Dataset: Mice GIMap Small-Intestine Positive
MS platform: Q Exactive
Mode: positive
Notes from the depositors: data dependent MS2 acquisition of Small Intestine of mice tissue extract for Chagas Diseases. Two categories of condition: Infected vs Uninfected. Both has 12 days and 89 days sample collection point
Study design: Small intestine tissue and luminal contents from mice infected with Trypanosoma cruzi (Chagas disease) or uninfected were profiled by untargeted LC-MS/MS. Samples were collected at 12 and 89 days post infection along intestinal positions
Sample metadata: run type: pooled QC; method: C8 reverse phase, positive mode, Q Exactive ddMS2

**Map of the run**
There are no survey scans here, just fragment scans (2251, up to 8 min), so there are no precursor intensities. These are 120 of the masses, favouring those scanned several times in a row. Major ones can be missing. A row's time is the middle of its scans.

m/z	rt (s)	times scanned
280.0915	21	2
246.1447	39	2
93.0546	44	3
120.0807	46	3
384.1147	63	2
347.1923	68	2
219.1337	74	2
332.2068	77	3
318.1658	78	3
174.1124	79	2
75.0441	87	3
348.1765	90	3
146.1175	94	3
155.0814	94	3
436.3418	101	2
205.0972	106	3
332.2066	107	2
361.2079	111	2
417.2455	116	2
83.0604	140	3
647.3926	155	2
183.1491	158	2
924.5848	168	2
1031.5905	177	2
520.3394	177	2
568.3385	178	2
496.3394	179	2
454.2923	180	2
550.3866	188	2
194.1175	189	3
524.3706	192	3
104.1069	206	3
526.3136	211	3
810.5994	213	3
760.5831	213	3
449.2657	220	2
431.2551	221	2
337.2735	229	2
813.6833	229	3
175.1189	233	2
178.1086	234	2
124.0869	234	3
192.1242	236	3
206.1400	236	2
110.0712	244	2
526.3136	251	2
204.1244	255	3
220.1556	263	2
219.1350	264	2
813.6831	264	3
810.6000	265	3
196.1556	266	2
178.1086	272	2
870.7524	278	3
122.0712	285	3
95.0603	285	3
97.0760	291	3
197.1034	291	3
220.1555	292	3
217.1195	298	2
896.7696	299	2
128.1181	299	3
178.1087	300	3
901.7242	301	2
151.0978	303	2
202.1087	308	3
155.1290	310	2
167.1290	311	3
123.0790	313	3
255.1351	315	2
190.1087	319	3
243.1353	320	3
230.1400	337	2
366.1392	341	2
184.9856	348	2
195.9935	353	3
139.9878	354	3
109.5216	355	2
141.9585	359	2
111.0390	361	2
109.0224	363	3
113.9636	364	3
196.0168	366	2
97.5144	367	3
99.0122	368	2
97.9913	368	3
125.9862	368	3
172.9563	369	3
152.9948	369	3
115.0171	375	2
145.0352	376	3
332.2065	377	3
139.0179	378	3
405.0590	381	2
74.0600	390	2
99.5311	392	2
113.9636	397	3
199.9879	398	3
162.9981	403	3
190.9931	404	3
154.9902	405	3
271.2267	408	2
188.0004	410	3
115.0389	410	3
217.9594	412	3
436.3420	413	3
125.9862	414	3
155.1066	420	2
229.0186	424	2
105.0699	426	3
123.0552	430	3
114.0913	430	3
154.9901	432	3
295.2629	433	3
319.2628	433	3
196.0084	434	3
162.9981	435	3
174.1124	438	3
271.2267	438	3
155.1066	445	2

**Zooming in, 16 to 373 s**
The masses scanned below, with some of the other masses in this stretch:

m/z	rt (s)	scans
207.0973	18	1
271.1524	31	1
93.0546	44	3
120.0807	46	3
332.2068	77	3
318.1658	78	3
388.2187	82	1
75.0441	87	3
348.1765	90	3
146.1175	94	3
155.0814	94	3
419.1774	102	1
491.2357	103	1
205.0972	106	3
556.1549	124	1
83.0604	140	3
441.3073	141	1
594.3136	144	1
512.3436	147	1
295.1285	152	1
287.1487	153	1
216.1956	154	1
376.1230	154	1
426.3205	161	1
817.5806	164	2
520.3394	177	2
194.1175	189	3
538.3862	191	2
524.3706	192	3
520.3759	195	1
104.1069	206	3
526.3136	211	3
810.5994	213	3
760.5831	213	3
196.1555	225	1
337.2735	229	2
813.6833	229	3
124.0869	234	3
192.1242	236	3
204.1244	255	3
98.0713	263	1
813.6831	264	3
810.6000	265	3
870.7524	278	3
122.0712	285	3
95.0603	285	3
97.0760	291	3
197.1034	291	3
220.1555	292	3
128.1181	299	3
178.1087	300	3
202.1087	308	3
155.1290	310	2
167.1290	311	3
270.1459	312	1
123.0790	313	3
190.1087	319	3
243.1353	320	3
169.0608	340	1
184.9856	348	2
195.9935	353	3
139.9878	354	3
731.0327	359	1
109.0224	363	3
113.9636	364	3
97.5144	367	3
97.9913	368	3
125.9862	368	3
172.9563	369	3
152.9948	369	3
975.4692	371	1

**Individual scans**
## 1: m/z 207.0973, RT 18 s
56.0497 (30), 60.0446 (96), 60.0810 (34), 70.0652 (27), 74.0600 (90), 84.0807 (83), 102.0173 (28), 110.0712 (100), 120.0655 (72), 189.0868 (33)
Best ion formula, uncertain: C7H15N2O5+.
Peak formulas, by exact mass:
  56.0497 C3H6N+
  60.0446 C2H6NO+
  60.0810 C3H10N+
  70.0652 C4H8N+
  74.0600 C3H8NO+
  84.0807 C5H10N+
  120.0655 C4H10NO3+ (loss of C3H5NO2)
  189.0868 C7H13N2O4+ (loss of H2O)

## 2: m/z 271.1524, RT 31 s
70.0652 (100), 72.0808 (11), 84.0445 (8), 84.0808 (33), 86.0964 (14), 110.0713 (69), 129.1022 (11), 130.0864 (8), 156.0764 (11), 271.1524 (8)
Low-mass fragments fit 156.0764 C6H10N3O2+, 129.1022 C6H13N2O+, 110.0713 C5H8N3+, 86.0964 C5H12N+, 84.0808 C5H10N+, 84.0445 C4H6NO+, 72.0808 C4H10N+, 70.0652 C4H8N+. Possible markers: 110.0713 (histidine immonium), 84.0808 (lysine or pipecolate immonium), 70.0652 (proline immonium). Candidate ion formulas, none certain: C8H24N4O4P+, score 0.11. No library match.

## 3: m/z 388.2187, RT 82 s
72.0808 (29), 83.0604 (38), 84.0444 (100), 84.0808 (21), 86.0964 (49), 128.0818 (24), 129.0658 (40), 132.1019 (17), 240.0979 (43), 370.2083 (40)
C16H30N5O6+; most likely C16H29N5O6 as [M+H]+. No structure assigned. Class: Polypeptides.
Candidates for C16H29N5O6 [M+H]+, with the chance of each:
  Gln-Gln-Leu, CC(C)CC(NC(=O)C(CCC(N)=O)NC(=O)C(N)CCC(N)=O)C(=O)O (0.43)
  Gln-Gln-Ile, CCC(C)C(NC(=O)C(CCC(N)=O)NC(=O)C(N)CCC(N)=O)C(=O)O (0.10)
  not listed (0.47)
Peak formulas, by exact mass:
  72.0808 C4H10N+
  83.0604 C4H7N2+
  84.0444 C4H6NO+
  84.0808 C5H10N+
  86.0964 C5H12N+
  128.0818 C5H10N3O+
  129.0658 C5H9N2O2+
  132.1019 C6H14NO2+
  240.0979 C10H14N3O4+
  370.2083 C16H28N5O5+ (loss of H2O)

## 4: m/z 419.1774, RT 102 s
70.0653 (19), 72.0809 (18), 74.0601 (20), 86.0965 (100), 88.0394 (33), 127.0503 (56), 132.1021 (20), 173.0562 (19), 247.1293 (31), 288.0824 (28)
C16H27N4O9+; most likely C16H26N4O9 as [M+H]+. No structure assigned. Class: Polypeptides.
Candidates for C16H26N4O9 [M+H]+, with the chance of each:
  CCC(C)C(NC(=O)C(CC(=O)O)NC(=O)C(CC(=O)O)NC(=O)CN)C(=O)O (in silico) (0.08)
  CC(C)CC(NC(=O)C(CC(=O)O)NC(=O)C(CC(=O)O)NC(=O)CN)C(=O)O (in silico) (0.06)
  not listed (0.86)
Peak formulas, by exact mass:
  70.0653 C4H8N+
  72.0809 C4H10N+
  74.0601 C3H8NO+
  86.0965 C5H12N+
  88.0394 C3H6NO2+
  127.0503 C5H7N2O2+
  132.1021 C6H14NO2+
  173.0562 C6H9N2O4+
  247.1293 C10H19N2O5+
  288.0824 C10H14N3O7+

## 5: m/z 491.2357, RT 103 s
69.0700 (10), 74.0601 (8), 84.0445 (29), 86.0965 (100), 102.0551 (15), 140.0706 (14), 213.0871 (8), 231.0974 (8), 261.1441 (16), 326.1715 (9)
C20H35N4O10+; most likely C20H34N4O10 as [M+H]+. No structure assigned.
Peak formulas, by exact mass:
  69.0700 C5H9+
  74.0601 C3H8NO+
  84.0445 C4H6NO+
  86.0965 C5H12N+
  102.0551 C4H8NO2+
  140.0706 C7H10NO2+
  213.0871 C9H13N2O4+
  231.0974 C9H15N2O5+
  261.1441 C11H21N2O5+
  326.1715 C15H24N3O5+

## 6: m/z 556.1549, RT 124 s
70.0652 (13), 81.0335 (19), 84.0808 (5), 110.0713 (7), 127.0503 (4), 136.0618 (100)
Composition C20H27N7O10P+; not identified further.
Peak formulas, by exact mass:
  70.0652 C4H8N+
  81.0335 C5H5O+
  84.0808 C5H10N+
  110.0713 C5H8N3+
  127.0503 C5H7N2O2+
  136.0618 C5H6N5+

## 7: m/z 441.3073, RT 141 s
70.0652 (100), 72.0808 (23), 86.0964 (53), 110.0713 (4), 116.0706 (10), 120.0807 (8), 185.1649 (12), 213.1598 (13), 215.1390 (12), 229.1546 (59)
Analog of diprotin A (CCC(C)C(N)C(=O)N1CCCC1C(=O)NC(C(=O)O)C(C)CC); mass difference +99.0684, +C5H9NO. So [M+H]+ of C22H40N4O5. Treat the relationship as a lead only.
Peak formulas, by exact mass:
  70.0652 C4H8N+
  72.0808 C4H10N+
  86.0964 C5H12N+
  116.0706 C5H10NO2+
  185.1649 C10H21N2O+
  215.1390 C10H19N2O3+
  229.1546 C11H21N2O3+

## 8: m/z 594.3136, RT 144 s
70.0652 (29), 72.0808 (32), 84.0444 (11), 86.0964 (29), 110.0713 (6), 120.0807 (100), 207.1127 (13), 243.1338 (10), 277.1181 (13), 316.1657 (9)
C28H44N5O9+; most likely C28H43N5O9 as [M+H]+. No structure assigned. Class: Carboxylic acids and derivatives.
Peak formulas, by exact mass:
  70.0652 C4H8N+
  72.0808 C4H10N+
  84.0444 C4H6NO+
  86.0964 C5H12N+
  110.0713 C5H8N3+
  120.0807 C8H10N+
  207.1127 C11H15N2O2+
  243.1338 C11H19N2O4+
  277.1181 C14H17N2O4+
  316.1657 C17H22N3O3+

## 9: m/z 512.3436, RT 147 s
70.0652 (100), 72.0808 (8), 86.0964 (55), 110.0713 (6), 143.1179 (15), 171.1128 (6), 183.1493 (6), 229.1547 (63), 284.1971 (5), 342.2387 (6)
C25H46N5O6+; most likely C25H45N5O6 as [M+H]+. No structure assigned.
Peak formulas, by exact mass:
  70.0652 C4H8N+
  72.0808 C4H10N+
  86.0964 C5H12N+
  110.0713 C5H8N3+
  143.1179 C7H15N2O+
  171.1128 C8H15N2O2+
  183.1493 C10H19N2O+
  229.1547 C11H21N2O3+
  284.1971 C14H26N3O3+
  342.2387 C17H32N3O4+

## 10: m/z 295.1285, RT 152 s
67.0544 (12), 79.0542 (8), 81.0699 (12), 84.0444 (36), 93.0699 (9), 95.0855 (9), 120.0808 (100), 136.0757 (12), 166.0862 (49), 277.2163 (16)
Level 3: C14H18N2O5 | [M+H]+ | Glutamylphenylalanine or isomer | NC(CCC(=O)NC(Cc1ccccc1)C(=O)O)C(=O)O.
Peak formulas, by exact mass:
  79.0542 C6H7+
  84.0444 C4H6NO+
  93.0699 C7H9+
  120.0808 C8H10N+
  166.0862 C9H12NO2+

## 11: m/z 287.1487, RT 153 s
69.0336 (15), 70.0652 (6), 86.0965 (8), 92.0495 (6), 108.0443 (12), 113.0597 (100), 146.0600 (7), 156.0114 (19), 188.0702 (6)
Composition C14H23O6+; not identified further. This ion alone may not settle the call.
Peak formulas, by exact mass:
  69.0336 C4H5O+
  113.0597 C6H9O2+

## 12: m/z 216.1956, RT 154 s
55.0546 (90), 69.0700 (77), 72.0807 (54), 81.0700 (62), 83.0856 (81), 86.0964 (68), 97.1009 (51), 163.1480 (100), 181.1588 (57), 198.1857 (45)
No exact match. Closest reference: 12-Hydroxy lauric acid, O=C(O)CCCCCCCCCCCO ([M+H]+ 217.1798), shifted by -0.9840 (+HN -O). Formula C12H25NO2, [M+H]+. The scaffold is a hypothesis.
Peak formulas, by exact mass:
  55.0546 C4H7+
  69.0700 C5H9+
  72.0807 C4H10N+
  81.0700 C6H9+
  83.0856 C6H11+
  97.1009 C7H13+
  163.1480 C12H19+ (loss of 2 H2O + NH3)
  181.1588 C12H21O+ (loss of H2O + NH3)
  198.1857 C12H24NO+ (loss of H2O)

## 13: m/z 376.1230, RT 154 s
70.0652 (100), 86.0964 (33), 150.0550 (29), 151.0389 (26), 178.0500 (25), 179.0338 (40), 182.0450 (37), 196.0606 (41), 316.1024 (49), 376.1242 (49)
Composition C15H22NO10+; not identified further.
Peak formulas, by exact mass:
  70.0652 C4H8N+
  86.0964 C5H12N+
  150.0550 C8H8NO2+
  151.0389 C8H7O3+
  178.0500 C9H8NO3+
  179.0338 C9H7O4+
  182.0450 C8H8NO4+
  196.0606 C9H10NO4+
  316.1024 C13H18NO8+ (loss of C2H4O2)
  376.1242 precursor

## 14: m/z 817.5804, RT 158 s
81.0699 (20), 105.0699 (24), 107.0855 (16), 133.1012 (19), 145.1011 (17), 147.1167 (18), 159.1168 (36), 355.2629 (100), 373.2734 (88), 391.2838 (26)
cholic acid, C24H40O5, [2M+H]+, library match (level 2). SMILES CC(CCC(=O)O)C1CCC2C3C(O)CC4CC(O)CCC4(C)C3CC(O)C12C Could also be Muricholic acid (CC(CCC(=O)O)C1CCC2C3C(O)C(O)C4CC(O)CCC4(C)C3CCC12C). Class: Lipids and lipid-like molecules / Steroids and steroid derivatives.
Peak formulas, by exact mass:
  81.0699 C6H9+
  105.0699 C8H9+
  107.0855 C8H11+
  133.1012 C10H13+
  145.1011 C11H13+
  147.1167 C11H15+
  159.1168 C12H15+
  355.2629 C24H35O2+
  373.2734 C24H37O3+

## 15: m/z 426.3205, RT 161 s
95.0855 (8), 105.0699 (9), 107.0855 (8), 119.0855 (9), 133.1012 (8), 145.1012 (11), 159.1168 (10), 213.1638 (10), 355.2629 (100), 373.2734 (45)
Appears at about the same time as scan 14, and together they fit one molecule, C24H40O5, as [2M+H]+ there and [M+NH4]+ here. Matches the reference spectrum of cholic acid. Formula C24H40O5, ion [M+NH4]+, structure CC(CCC(=O)O)C1CCC2C3C(O)CC4CC(O)CCC4(C)C3CC(O)C12C.
Peak formulas, by exact mass:
  95.0855 C7H11+
  105.0699 C8H9+
  107.0855 C8H11+
  119.0855 C9H11+
  133.1012 C10H13+
  145.1012 C11H13+
  159.1168 C12H15+
  213.1638 C16H21+
  355.2629 C24H35O2+
  373.2734 C24H37O3+ (loss of 2 H2O + NH3)

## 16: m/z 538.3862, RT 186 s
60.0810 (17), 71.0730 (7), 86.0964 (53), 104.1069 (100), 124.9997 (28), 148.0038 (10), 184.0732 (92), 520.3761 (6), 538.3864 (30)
[M+H]+ of LPC 19:0, C27H56NO7P (rule-based lipid annotation).
Peak formulas, by exact mass:
  60.0810 C3H10N+
  86.0964 C5H12N+
  104.1069 C5H14NO+
  124.9997 C2H6O4P+
  184.0732 C5H15NO4P+
  520.3761 C27H55NO6P+ (loss of H2O)
  538.3864 precursor

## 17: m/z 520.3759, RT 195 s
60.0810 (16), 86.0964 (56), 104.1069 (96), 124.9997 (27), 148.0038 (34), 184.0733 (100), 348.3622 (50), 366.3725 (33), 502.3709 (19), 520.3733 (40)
Appears at about the same time as scan 16, and the two masses fit one molecule, C27H56NO7P, as [M+H]+ there and [M+H-H2O]+ here. The ion is then C27H55NO6P+.
Peak formulas, by exact mass:
  60.0810 C3H10N+
  86.0964 C5H12N+
  104.1069 C5H14NO+
  124.9997 C2H6O4P+
  184.0733 C5H15NO4P+
  348.3622 C24H46N+
  366.3725 C24H48NO+
  520.3733 precursor

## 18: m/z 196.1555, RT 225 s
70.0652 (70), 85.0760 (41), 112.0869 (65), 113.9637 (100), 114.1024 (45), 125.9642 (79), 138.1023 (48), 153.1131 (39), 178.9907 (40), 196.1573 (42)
Composition C9H18N5+; not identified further.
Peak formulas, by exact mass:
  70.0652 C4H8N+
  85.0760 C4H9N2+
  112.0869 C5H10N3+ (loss of C4H8N2)
  114.1024 C5H12N3+ (loss of C4H6N2)
  138.1023 C7H12N3+ (loss of C2H6N2)
  153.1131 C7H13N4+ (loss of C2H5N)
  196.1573 precursor

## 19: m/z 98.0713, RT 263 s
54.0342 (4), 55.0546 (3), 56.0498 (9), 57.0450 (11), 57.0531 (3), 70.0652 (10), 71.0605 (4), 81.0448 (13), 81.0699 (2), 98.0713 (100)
Best ion formula, uncertain: C4H8N3+.
Peak formulas, by exact mass:
  54.0342 C3H4N+ (loss of CH4N2)
  56.0498 C3H6N+ (loss of CH2N2)
  57.0450 C2H5N2+ (loss of C2H3N)
  71.0605 C3H7N2+ (loss of HCN)
  81.0448 C4H5N2+ (loss of NH3)
  98.0713 precursor

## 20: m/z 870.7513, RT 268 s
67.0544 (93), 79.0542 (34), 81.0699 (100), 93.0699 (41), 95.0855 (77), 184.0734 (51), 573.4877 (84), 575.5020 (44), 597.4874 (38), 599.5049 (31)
Formula only (level 4): ion C55H100NO6+; adduct uncertain.
Peak formulas, by exact mass:
  67.0544 C5H7+
  79.0542 C6H7+
  81.0699 C6H9+
  93.0699 C7H9+
  95.0855 C7H11+
  573.4877 C37H65O4+
  575.5020 C37H67O4+
  597.4874 C39H65O4+
  599.5049 C39H67O4+

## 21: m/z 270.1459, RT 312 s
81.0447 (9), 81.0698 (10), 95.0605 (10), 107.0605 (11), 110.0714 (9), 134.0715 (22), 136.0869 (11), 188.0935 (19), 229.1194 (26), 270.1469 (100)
Composition C13H16N7+; not identified further. This ion alone may not settle the call.
Peak formulas, by exact mass:
  81.0447 C4H5N2+
  81.0698 C6H9+
  95.0605 C5H7N2+
  107.0605 C6H7N2+
  110.0714 C5H8N3+
  134.0715 C7H8N3+
  136.0869 C7H10N3+
  188.0935 C9H10N5+ (loss of C4H6N2)
  229.1194 C11H13N6+ (loss of C2H3N)
  270.1469 precursor

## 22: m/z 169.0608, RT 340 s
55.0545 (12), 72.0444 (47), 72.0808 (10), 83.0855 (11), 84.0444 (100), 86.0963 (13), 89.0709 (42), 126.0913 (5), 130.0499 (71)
Composition C7H9N2O3+; not identified further.
Peak formulas, by exact mass:
  55.0545 C4H7+
  72.0444 C3H6NO+ (loss of C4H3NO2)
  84.0444 C4H6NO+ (loss of C3H3NO2)
  130.0499 C5H8NO3+ (loss of C2HN)

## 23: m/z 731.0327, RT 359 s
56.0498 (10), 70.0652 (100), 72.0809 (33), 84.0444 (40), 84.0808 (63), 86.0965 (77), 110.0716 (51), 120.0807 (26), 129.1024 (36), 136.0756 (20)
Low-mass fragments fit 136.0756 C8H10NO+, 129.1024 C6H13N2O+, 120.0807 C8H10N+, 110.0716 C5H8N3+, 86.0965 C5H12N+, 84.0808 C5H10N+, 84.0444 C4H6NO+, 72.0809 C4H10N+, 70.0652 C4H8N+, 56.0498 C3H6N+. Possible markers: 136.0756 (tyrosine immonium), 120.0807 (phenylalanine immonium), 110.0716 (histidine immonium). Formula: undetermined. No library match.

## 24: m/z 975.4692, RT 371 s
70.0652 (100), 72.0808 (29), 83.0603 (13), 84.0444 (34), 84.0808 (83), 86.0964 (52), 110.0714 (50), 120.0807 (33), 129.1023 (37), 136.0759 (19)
Low-mass fragments fit 136.0759 C8H10NO+, 129.1023 C6H13N2O+, 120.0807 C8H10N+, 110.0714 C5H8N3+, 86.0964 C5H12N+, 84.0808 C5H10N+, 84.0444 C4H6NO+, 83.0603 C4H7N2+, 72.0808 C4H10N+, 70.0652 C4H8N+. Possible markers: 136.0759 (tyrosine immonium), 120.0807 (phenylalanine immonium), 110.0714 (histidine immonium). Formula: undetermined. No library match.

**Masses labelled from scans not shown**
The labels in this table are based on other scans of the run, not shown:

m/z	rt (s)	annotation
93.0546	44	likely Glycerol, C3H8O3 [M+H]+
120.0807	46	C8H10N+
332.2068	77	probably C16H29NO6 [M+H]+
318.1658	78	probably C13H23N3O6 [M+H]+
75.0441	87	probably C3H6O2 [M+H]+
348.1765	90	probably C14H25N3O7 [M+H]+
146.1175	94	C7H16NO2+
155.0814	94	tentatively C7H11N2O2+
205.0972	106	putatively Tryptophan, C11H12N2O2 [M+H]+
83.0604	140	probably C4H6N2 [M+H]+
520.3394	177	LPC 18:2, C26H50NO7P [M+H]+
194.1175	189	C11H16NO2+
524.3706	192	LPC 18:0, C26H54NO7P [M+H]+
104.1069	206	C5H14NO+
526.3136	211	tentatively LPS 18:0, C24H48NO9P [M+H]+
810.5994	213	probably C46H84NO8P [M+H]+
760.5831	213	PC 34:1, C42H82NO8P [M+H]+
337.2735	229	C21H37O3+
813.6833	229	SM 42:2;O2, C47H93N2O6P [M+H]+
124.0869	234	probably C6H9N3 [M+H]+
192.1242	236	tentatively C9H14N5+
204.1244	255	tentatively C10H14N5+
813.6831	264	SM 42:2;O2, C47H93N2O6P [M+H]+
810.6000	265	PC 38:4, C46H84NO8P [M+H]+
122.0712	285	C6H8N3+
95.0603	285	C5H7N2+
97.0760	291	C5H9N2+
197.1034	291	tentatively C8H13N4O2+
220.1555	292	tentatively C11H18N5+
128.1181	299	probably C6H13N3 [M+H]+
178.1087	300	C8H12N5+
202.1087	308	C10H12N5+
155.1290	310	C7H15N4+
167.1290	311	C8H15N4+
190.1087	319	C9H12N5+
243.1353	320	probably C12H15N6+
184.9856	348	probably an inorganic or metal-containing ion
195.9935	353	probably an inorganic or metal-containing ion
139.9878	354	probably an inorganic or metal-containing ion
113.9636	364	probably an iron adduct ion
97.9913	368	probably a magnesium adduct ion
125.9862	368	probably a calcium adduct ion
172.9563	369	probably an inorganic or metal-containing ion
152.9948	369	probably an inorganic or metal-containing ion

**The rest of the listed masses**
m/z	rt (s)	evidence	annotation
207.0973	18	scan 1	tentatively C7H15N2O5+
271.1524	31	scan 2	unlabelled
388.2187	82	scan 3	probably C16H29N5O6 [M+H]+
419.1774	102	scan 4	probably C16H26N4O9 [M+H]+
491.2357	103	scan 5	probably C20H34N4O10 [M+H]+
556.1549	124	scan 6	C20H27N7O10P+
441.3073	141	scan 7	probably C22H40N4O5 [M+H]+
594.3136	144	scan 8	probably C28H43N5O9 [M+H]+
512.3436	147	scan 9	probably C25H45N5O6 [M+H]+
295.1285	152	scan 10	tentatively Glutamylphenylalanine or an isomer, C14H18N2O5 [M+H]+
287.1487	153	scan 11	probably C14H23O6+
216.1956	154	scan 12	probably C12H25NO2 [M+H]+
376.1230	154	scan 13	C15H22NO10+
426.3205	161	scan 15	putatively cholic acid, C24H40O5 [M+NH4]+
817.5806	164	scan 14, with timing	probably [2M+H]+ of the molecule that gives 426.3205 (putatively cholic acid)
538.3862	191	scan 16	LPC 19:0, C27H56NO7P [M+H]+
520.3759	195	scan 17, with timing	probably [M+H-H2O]+ of the molecule that gives 538.3862 (LPC 19:0)
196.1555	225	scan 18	C9H18N5+
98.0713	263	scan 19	tentatively C4H8N3+
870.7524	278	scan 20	C55H100NO6+
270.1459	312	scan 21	probably C13H16N7+
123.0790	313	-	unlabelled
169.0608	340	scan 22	C7H9N2O3+
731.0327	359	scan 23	unlabelled
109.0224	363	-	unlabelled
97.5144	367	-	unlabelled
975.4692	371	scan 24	unlabelled

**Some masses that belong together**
- At 161 s, 2 masses probably come from one molecule, putatively cholic acid (C24H40O5): 426.3205 [M+NH4]+ and 817.5806 [2M+H]+.
- At 191 s, 2 masses probably come from one molecule, LPC 19:0 (C27H56NO7P): 538.3862 [M+H]+ and 520.3759 [M+H-H2O]+.